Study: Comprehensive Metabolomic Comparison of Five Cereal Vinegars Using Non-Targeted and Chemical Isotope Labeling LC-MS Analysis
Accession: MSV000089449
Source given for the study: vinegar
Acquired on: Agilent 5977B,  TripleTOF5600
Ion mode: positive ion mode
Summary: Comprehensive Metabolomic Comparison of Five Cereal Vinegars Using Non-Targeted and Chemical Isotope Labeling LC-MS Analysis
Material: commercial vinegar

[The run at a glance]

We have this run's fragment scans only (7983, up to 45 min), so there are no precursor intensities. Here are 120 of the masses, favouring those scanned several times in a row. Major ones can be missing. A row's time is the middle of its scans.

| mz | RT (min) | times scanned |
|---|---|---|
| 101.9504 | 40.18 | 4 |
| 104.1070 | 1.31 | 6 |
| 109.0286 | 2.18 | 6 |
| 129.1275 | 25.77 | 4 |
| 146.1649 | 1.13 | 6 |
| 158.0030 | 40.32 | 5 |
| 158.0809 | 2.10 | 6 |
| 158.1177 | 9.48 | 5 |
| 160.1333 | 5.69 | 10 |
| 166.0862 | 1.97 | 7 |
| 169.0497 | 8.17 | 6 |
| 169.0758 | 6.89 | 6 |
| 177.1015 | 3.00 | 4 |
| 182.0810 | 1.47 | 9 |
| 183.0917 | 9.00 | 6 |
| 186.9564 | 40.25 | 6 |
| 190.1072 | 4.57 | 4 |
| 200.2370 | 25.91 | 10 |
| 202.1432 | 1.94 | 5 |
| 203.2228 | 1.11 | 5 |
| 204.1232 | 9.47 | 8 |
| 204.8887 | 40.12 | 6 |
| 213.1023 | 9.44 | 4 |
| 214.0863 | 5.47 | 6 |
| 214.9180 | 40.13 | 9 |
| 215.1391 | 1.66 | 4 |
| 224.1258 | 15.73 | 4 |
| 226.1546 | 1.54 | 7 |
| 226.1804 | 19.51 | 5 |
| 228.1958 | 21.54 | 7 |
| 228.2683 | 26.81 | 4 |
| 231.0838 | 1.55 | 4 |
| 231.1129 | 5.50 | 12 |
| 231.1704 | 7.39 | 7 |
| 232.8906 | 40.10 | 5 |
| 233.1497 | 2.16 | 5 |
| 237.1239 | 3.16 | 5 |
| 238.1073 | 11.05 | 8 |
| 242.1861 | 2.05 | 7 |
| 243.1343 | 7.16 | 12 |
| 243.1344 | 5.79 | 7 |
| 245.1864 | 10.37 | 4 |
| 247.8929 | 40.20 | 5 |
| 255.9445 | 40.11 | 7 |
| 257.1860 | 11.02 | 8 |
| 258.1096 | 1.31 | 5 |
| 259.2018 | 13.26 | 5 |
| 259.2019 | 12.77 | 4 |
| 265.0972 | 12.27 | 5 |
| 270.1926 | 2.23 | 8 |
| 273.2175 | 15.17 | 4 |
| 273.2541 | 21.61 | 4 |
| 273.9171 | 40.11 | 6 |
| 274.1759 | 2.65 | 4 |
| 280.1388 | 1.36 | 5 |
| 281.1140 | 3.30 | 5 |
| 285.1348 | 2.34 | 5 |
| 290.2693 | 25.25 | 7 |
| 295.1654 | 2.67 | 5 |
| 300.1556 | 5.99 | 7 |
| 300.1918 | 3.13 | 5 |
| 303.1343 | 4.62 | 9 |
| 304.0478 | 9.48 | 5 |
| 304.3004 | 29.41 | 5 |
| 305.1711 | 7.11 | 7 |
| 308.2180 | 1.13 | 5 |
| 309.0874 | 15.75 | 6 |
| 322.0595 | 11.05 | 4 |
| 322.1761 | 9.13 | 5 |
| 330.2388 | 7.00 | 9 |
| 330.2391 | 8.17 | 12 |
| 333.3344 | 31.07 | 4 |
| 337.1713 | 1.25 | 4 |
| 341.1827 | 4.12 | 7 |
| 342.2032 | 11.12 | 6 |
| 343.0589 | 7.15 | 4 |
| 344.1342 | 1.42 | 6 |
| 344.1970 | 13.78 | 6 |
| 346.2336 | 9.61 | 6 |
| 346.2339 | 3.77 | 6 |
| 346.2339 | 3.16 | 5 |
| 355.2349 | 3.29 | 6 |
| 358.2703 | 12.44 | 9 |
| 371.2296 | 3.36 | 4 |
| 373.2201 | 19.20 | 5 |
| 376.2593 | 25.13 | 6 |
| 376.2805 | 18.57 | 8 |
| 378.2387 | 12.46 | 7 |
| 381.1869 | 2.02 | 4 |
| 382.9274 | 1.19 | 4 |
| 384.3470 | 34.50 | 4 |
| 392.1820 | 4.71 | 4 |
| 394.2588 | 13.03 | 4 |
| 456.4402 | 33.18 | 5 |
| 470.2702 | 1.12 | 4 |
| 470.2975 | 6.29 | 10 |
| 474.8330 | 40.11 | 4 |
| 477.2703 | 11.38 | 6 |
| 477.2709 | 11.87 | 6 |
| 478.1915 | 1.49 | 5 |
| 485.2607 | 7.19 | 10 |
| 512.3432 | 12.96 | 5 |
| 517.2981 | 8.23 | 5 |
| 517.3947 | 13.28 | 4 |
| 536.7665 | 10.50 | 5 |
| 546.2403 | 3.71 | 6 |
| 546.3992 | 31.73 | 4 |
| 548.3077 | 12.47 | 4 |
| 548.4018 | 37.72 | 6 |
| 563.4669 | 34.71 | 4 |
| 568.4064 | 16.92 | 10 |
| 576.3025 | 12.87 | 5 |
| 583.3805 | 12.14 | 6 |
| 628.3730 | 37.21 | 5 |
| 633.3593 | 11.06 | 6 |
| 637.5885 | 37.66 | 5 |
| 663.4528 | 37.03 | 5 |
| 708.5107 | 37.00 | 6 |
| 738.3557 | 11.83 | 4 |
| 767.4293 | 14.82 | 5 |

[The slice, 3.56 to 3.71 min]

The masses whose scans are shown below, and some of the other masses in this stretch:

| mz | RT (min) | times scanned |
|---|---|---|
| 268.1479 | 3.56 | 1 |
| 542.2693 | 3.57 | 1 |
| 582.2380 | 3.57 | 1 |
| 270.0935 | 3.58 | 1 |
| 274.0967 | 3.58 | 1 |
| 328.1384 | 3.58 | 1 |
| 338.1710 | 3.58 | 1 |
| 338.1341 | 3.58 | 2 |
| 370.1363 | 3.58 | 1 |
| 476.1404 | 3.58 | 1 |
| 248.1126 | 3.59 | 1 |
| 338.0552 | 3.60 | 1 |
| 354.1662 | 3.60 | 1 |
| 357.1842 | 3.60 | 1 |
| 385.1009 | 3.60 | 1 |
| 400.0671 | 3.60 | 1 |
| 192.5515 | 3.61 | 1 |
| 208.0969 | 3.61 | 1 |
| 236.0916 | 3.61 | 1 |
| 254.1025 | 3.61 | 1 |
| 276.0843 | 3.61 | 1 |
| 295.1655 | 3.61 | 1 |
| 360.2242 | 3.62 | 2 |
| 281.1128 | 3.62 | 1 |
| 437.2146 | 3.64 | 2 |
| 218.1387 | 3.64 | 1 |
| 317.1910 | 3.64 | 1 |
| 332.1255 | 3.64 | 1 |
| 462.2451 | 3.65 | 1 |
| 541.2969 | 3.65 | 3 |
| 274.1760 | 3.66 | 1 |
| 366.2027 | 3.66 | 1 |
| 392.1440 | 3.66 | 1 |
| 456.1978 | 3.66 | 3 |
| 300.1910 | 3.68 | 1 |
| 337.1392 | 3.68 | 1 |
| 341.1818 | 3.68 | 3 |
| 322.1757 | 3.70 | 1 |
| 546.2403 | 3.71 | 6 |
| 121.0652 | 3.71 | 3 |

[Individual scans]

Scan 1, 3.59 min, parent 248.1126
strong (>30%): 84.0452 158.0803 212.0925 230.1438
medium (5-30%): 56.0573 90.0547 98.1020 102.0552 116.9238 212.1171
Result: C10H18NO6+; most likely C10H17NO6 as [M+H]+. No structure assigned.
Fragment ions: 84.0452 = C4H6NO+ (C6H12O5 lost) | 90.0547 = C3H8NO2+ (C7H10O4 lost) | 102.0552 = C4H8NO2+ (C6H10O4 lost) | 158.0803 = C7H12NO3+ (C3H6O3 lost) | 212.0925 = C10H14NO4+ (2 H2O lost)
Ranked candidates for C10H17NO6 [M+H]+: 2-[(2-methylpropan-2-yl)oxycarbonylamino]pentanedioic acid, CC(C)(C)OC(=O)NC(CCC(=O)O)C(=O)O 0.28 | CC(O)C(NC(=O)C(=O)C(C)(C)CO)C(=O)O (in silico) 0.04 | other 0.68

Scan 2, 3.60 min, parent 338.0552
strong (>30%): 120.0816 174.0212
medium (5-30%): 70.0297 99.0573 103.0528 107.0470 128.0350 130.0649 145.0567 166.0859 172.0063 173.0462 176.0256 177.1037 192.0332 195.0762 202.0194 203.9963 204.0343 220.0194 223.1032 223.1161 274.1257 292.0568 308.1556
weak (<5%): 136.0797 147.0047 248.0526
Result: Low-mass fragments fit 130.0649 C9H8N+, 128.0350 C5H6NO3+, 120.0816 C8H10N+, 70.0297 C3H4NO+.

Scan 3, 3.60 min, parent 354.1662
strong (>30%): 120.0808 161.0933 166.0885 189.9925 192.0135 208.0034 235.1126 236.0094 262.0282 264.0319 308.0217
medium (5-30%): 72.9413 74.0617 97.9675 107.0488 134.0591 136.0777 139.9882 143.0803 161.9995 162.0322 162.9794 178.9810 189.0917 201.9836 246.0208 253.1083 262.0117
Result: Ion formula probably C16H24N3O6+. Some main peaks are unassigned, so the spectrum may be mixed.

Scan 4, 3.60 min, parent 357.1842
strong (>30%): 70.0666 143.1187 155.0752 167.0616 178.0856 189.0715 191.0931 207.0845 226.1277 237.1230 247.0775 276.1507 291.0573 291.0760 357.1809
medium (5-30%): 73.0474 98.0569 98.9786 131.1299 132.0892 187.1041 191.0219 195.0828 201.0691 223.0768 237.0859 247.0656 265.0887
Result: Low-mass fragments fit 143.1187 C7H15N2O+, 131.1299 C5H15N4+.

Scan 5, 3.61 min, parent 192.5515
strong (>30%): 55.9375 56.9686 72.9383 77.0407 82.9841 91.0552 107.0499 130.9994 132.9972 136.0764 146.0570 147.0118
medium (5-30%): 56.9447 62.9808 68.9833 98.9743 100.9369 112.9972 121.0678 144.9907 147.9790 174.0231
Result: No confident match or formula.

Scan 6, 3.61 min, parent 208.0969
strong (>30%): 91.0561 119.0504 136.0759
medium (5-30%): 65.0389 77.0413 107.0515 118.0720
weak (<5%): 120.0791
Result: Composition C11H14NO3+; not identified further.
Fragment ions: 65.0389 = C5H5+ (C6H9NO3 lost) | 119.0504 = C8H7O+ (C3H7NO2 lost) | 136.0759 = C8H10NO+ (C3H4O2 lost)

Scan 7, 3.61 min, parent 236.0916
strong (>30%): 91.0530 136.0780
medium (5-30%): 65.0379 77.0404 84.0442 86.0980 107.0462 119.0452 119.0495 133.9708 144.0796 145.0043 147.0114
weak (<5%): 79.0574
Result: Composition C12H14NO4+; not identified further. This scan alone may not settle the call. Some main peaks are unassigned, so the spectrum may be mixed.

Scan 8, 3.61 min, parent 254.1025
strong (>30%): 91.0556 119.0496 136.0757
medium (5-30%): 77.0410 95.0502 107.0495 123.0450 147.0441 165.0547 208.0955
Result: Tentatively N-Lactoyl-tyrosine (N-Lac-Tyr), CC(O)C(=O)NC(Cc1ccc(O)cc1)C(=O)O (C12H15NO5, [M+H]+). Class: Carboxylic acids and derivatives.
Fragment ions: 91.0556 = C7H7+ (C5H9NO5 lost) | 95.0502 = C6H7O+ (C6H9NO4 lost) | 107.0495 = C7H7O+ (C5H9NO4 lost) | 119.0496 = C8H7O+ (C4H9NO4 lost) | 123.0450 = C7H7O2+ (C5H9NO3 lost) | 136.0757 = C8H10NO+ (C4H6O4 lost) | 147.0441 = C9H7O2+ (C3H9NO3 lost) | 165.0547 = C9H9O3+ (C3H7NO2 lost)
Ranked candidates for C12H15NO5 [M+H]+: N-Lactoyl-tyrosine (N-Lac-Tyr), CC(O)C(=O)NC(Cc1ccc(O)cc1)C(=O)O 0.65 | other 0.35

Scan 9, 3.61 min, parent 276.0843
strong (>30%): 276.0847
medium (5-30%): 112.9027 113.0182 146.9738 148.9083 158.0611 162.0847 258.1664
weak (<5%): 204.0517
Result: Elutes with scan 8, and the two masses fit one molecule, C12H15NO5, as [M+H]+ there and [M+Na]+ here. That would make the ion C12H15NNaO5+.

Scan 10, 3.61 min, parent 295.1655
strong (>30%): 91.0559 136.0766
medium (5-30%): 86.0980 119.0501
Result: [M+H]+ of C15H22N2O4: H-Tyr-Leu-OH, CC(C)CC(NC(=O)C(N)Cc1ccc(O)cc1)C(=O)O, or an isomer much like it. Class: Carboxylic acids and derivatives.
Fragment ions: 119.0501 = C8H7O+ (C7H16N2O3 lost) | 136.0766 = C8H10NO+ (C7H13NO3 lost)
Ranked candidates for C15H22N2O4 [M+H]+: H-Tyr-Leu-OH, CC(C)CC(NC(=O)C(N)Cc1ccc(O)cc1)C(=O)O 0.20 | H-Tyr-Ile-OH, CCC(C)C(NC(=O)C(N)Cc1ccc(O)cc1)C(=O)O 0.09 | other 0.71

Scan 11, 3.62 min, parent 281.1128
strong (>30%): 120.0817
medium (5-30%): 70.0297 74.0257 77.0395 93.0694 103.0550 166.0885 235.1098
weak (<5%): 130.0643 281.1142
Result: Tentatively beta-aspartyl-phenylalanine, NC(CC(=O)NC(Cc1ccccc1)C(=O)O)C(=O)O (C13H16N2O5, [M+H]+).
Fragment ions: 70.0297 = C3H4NO+ | 77.0395 = C6H5+ | 93.0694 = C7H9+ (C6H8N2O5 lost) | 103.0550 = C8H7+ (C5H10N2O5 lost) | 120.0817 = C8H10N+ (C5H7NO5 lost) | 130.0643 = C9H8N+ (C4H9NO5 lost) | 235.1098 = C12H15N2O3+ (CH2O2 lost) | 281.1142 = C13H17N2O5+ precursor
Ranked candidates for C13H16N2O5 [M+H]+: beta-aspartyl-phenylalanine, NC(CC(=O)NC(Cc1ccccc1)C(=O)O)C(=O)O 0.51 | Asp-Phe, NC(CC(=O)O)C(=O)NC(Cc1ccccc1)C(=O)O 0.06 | other 0.43

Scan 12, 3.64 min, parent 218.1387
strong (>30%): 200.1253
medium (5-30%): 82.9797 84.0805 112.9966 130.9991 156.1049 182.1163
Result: Ion formula probably C10H20NO4+. The call may need more than this one scan.

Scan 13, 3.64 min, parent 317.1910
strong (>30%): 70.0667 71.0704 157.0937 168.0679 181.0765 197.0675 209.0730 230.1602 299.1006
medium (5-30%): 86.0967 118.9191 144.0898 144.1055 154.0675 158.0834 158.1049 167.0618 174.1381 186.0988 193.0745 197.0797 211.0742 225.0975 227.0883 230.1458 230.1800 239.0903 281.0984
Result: Low-mass fragments fit 86.0967 C5H12N+.

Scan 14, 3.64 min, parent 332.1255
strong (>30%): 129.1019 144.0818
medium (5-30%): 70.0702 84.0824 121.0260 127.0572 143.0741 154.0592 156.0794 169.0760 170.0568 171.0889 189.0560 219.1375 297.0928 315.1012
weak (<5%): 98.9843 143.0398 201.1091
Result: Low-mass fragments fit 144.0818 C10H10N+. Formula candidates: C13H22N3O5S+ 0.19.

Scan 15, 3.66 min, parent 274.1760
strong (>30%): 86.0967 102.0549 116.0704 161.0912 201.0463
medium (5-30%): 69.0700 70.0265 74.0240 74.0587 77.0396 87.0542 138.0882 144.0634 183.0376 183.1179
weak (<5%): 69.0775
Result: C12H24N3O4+; most likely C12H23N3O4 as [M+H]+. No structure assigned.

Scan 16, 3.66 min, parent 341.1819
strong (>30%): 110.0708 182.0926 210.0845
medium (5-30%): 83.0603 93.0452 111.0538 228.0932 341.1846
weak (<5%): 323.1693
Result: C15H25N4O5+; most likely C15H24N4O5 as [M+H]+. No structure assigned.
Fragment ions: 83.0603 = C4H7N2+ | 93.0452 = C5H5N2+ | 110.0708 = C5H8N3+ | 182.0926 = C8H12N3O2+ (C7H13NO3 lost) | 341.1846 = C15H25N4O5+ precursor
Ranked candidates for C15H24N4O5 [M+H]+: CC(C)CC(NC(=O)C(Cc1cnc[nH]1)NC(=O)C(C)O)C(=O)O (in silico) 0.09 | CCC(C)C(NC(=O)C(Cc1cnc[nH]1)NC(=O)C(C)O)C(=O)O (in silico) 0.03 | other 0.88

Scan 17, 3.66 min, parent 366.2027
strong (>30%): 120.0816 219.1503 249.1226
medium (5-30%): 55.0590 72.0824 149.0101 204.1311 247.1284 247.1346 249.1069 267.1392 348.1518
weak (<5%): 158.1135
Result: C18H28N3O5+; most likely C18H27N3O5 as [M+H]+. No structure assigned. Class: Polypeptides.
Fragment ions: 120.0816 = C8H10N+ | 219.1503 = C13H19N2O+ (C5H9NO4 lost) | 247.1284 = C10H19N2O5+ (C8H9N lost) | 247.1346 = C15H19O3+ (C3H9N3O2 lost) | 249.1226 = C13H17N2O3+ (C5H11NO2 lost)
Ranked candidates for C18H27N3O5 [M+H]+: Phe-Val-Thr, CC(C)C(NC(=O)C(N)Cc1ccccc1)C(=O)NC(C(=O)O)C(C)O 0.21 | Val-Phe-Thr, CC(C)C(N)C(=O)NC(Cc1ccccc1)C(=O)NC(C(=O)O)C(C)O 0.06 | other 0.73

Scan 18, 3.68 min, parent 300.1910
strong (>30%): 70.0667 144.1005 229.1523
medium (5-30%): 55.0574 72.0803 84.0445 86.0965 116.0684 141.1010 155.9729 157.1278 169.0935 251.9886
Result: Ion formula probably C14H26N3O4+. This scan alone may not settle the call. Some main peaks are unassigned, so the spectrum may be mixed.

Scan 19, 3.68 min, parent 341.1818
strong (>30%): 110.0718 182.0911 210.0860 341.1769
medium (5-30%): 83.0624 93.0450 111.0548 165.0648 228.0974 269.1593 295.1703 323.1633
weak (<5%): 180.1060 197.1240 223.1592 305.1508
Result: C15H25N4O5+; most likely C15H24N4O5 as [M+H]+. No structure assigned.
Fragment ions: 93.0450 = C5H5N2+ | 110.0718 = C5H8N3+ | 111.0548 = C5H7N2O+ | 197.1240 = C5H17N4O4+ (C10H8O lost) | 228.0974 = C9H14N3O4+ (C6H11NO lost)
Ranked candidates for C15H24N4O5 [M+H]+: CC(C)CC(NC(=O)C(Cc1cnc[nH]1)NC(=O)C(C)O)C(=O)O (in silico) 0.09 | CCC(C)C(NC(=O)C(Cc1cnc[nH]1)NC(=O)C(C)O)C(=O)O (in silico) 0.03 | other 0.88

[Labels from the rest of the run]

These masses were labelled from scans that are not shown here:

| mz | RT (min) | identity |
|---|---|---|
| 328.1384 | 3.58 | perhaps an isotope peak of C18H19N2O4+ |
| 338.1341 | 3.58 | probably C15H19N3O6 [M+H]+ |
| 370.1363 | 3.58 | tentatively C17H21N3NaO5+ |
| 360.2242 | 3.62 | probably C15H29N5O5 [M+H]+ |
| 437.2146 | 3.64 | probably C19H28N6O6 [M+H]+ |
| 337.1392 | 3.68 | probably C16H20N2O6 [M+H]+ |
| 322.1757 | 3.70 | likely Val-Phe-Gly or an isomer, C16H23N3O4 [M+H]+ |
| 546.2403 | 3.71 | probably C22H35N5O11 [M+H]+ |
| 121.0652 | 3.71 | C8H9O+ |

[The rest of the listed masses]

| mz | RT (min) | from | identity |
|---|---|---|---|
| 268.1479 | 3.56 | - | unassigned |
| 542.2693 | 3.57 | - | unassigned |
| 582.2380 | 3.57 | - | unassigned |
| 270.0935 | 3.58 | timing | probably [M+Na]+ of the molecule that gives 248.1126 (C10H17NO6) |
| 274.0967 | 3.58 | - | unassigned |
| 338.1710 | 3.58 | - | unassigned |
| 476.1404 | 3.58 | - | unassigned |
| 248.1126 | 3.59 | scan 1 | probably C10H17NO6 [M+H]+ |
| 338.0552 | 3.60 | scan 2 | unassigned |
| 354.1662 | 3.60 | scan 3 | tentatively C16H24N3O6+ (the spectrum may be mixed) |
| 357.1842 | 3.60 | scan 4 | unassigned |
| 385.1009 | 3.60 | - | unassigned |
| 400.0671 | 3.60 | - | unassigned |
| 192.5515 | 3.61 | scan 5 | unassigned |
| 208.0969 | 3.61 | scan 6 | C11H14NO3+ |
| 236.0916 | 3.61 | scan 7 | probably C12H14NO4+ (the spectrum may be mixed) |
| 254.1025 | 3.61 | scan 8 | tentatively N-Lactoyl-tyrosine (N-Lac-Tyr), C12H15NO5 [M+H]+ |
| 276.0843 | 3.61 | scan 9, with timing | probably [M+Na]+ of the molecule that gives 254.1025 (tentatively N-Lactoyl-tyrosine (N-Lac-Tyr)) |
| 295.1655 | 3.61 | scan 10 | H-Tyr-Leu-OH or an isomer, C15H22N2O4 [M+H]+ |
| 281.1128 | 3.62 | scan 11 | tentatively beta-aspartyl-phenylalanine, C13H16N2O5 [M+H]+ |
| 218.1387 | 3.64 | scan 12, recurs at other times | tentatively C10H20NO4+ (perhaps background, or a peak's tail) |
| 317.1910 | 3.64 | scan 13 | unassigned |
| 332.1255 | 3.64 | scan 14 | unassigned |
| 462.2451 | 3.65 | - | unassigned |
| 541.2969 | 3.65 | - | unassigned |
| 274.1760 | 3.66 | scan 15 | probably C12H23N3O4 [M+H]+ |
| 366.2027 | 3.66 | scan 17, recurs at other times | probably C18H27N3O5 [M+H]+ (perhaps background, or a peak's tail) |
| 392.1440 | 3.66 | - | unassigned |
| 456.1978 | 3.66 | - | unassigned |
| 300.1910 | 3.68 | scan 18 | tentatively C14H26N3O4+ (the spectrum may be mixed) |
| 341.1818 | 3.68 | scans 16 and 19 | probably C15H24N4O5 [M+H]+ |

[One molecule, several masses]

- At 3.59 min, 2 masses probably come from one molecule, C10H17NO6: 248.1126 [M+H]+ and 270.0935 [M+Na]+.
- At 3.61 min, 2 masses probably come from one molecule, tentatively N-Lactoyl-tyrosine (N-Lac-Tyr) (C12H15NO5): 254.1025 [M+H]+ and 276.0843 [M+Na]+.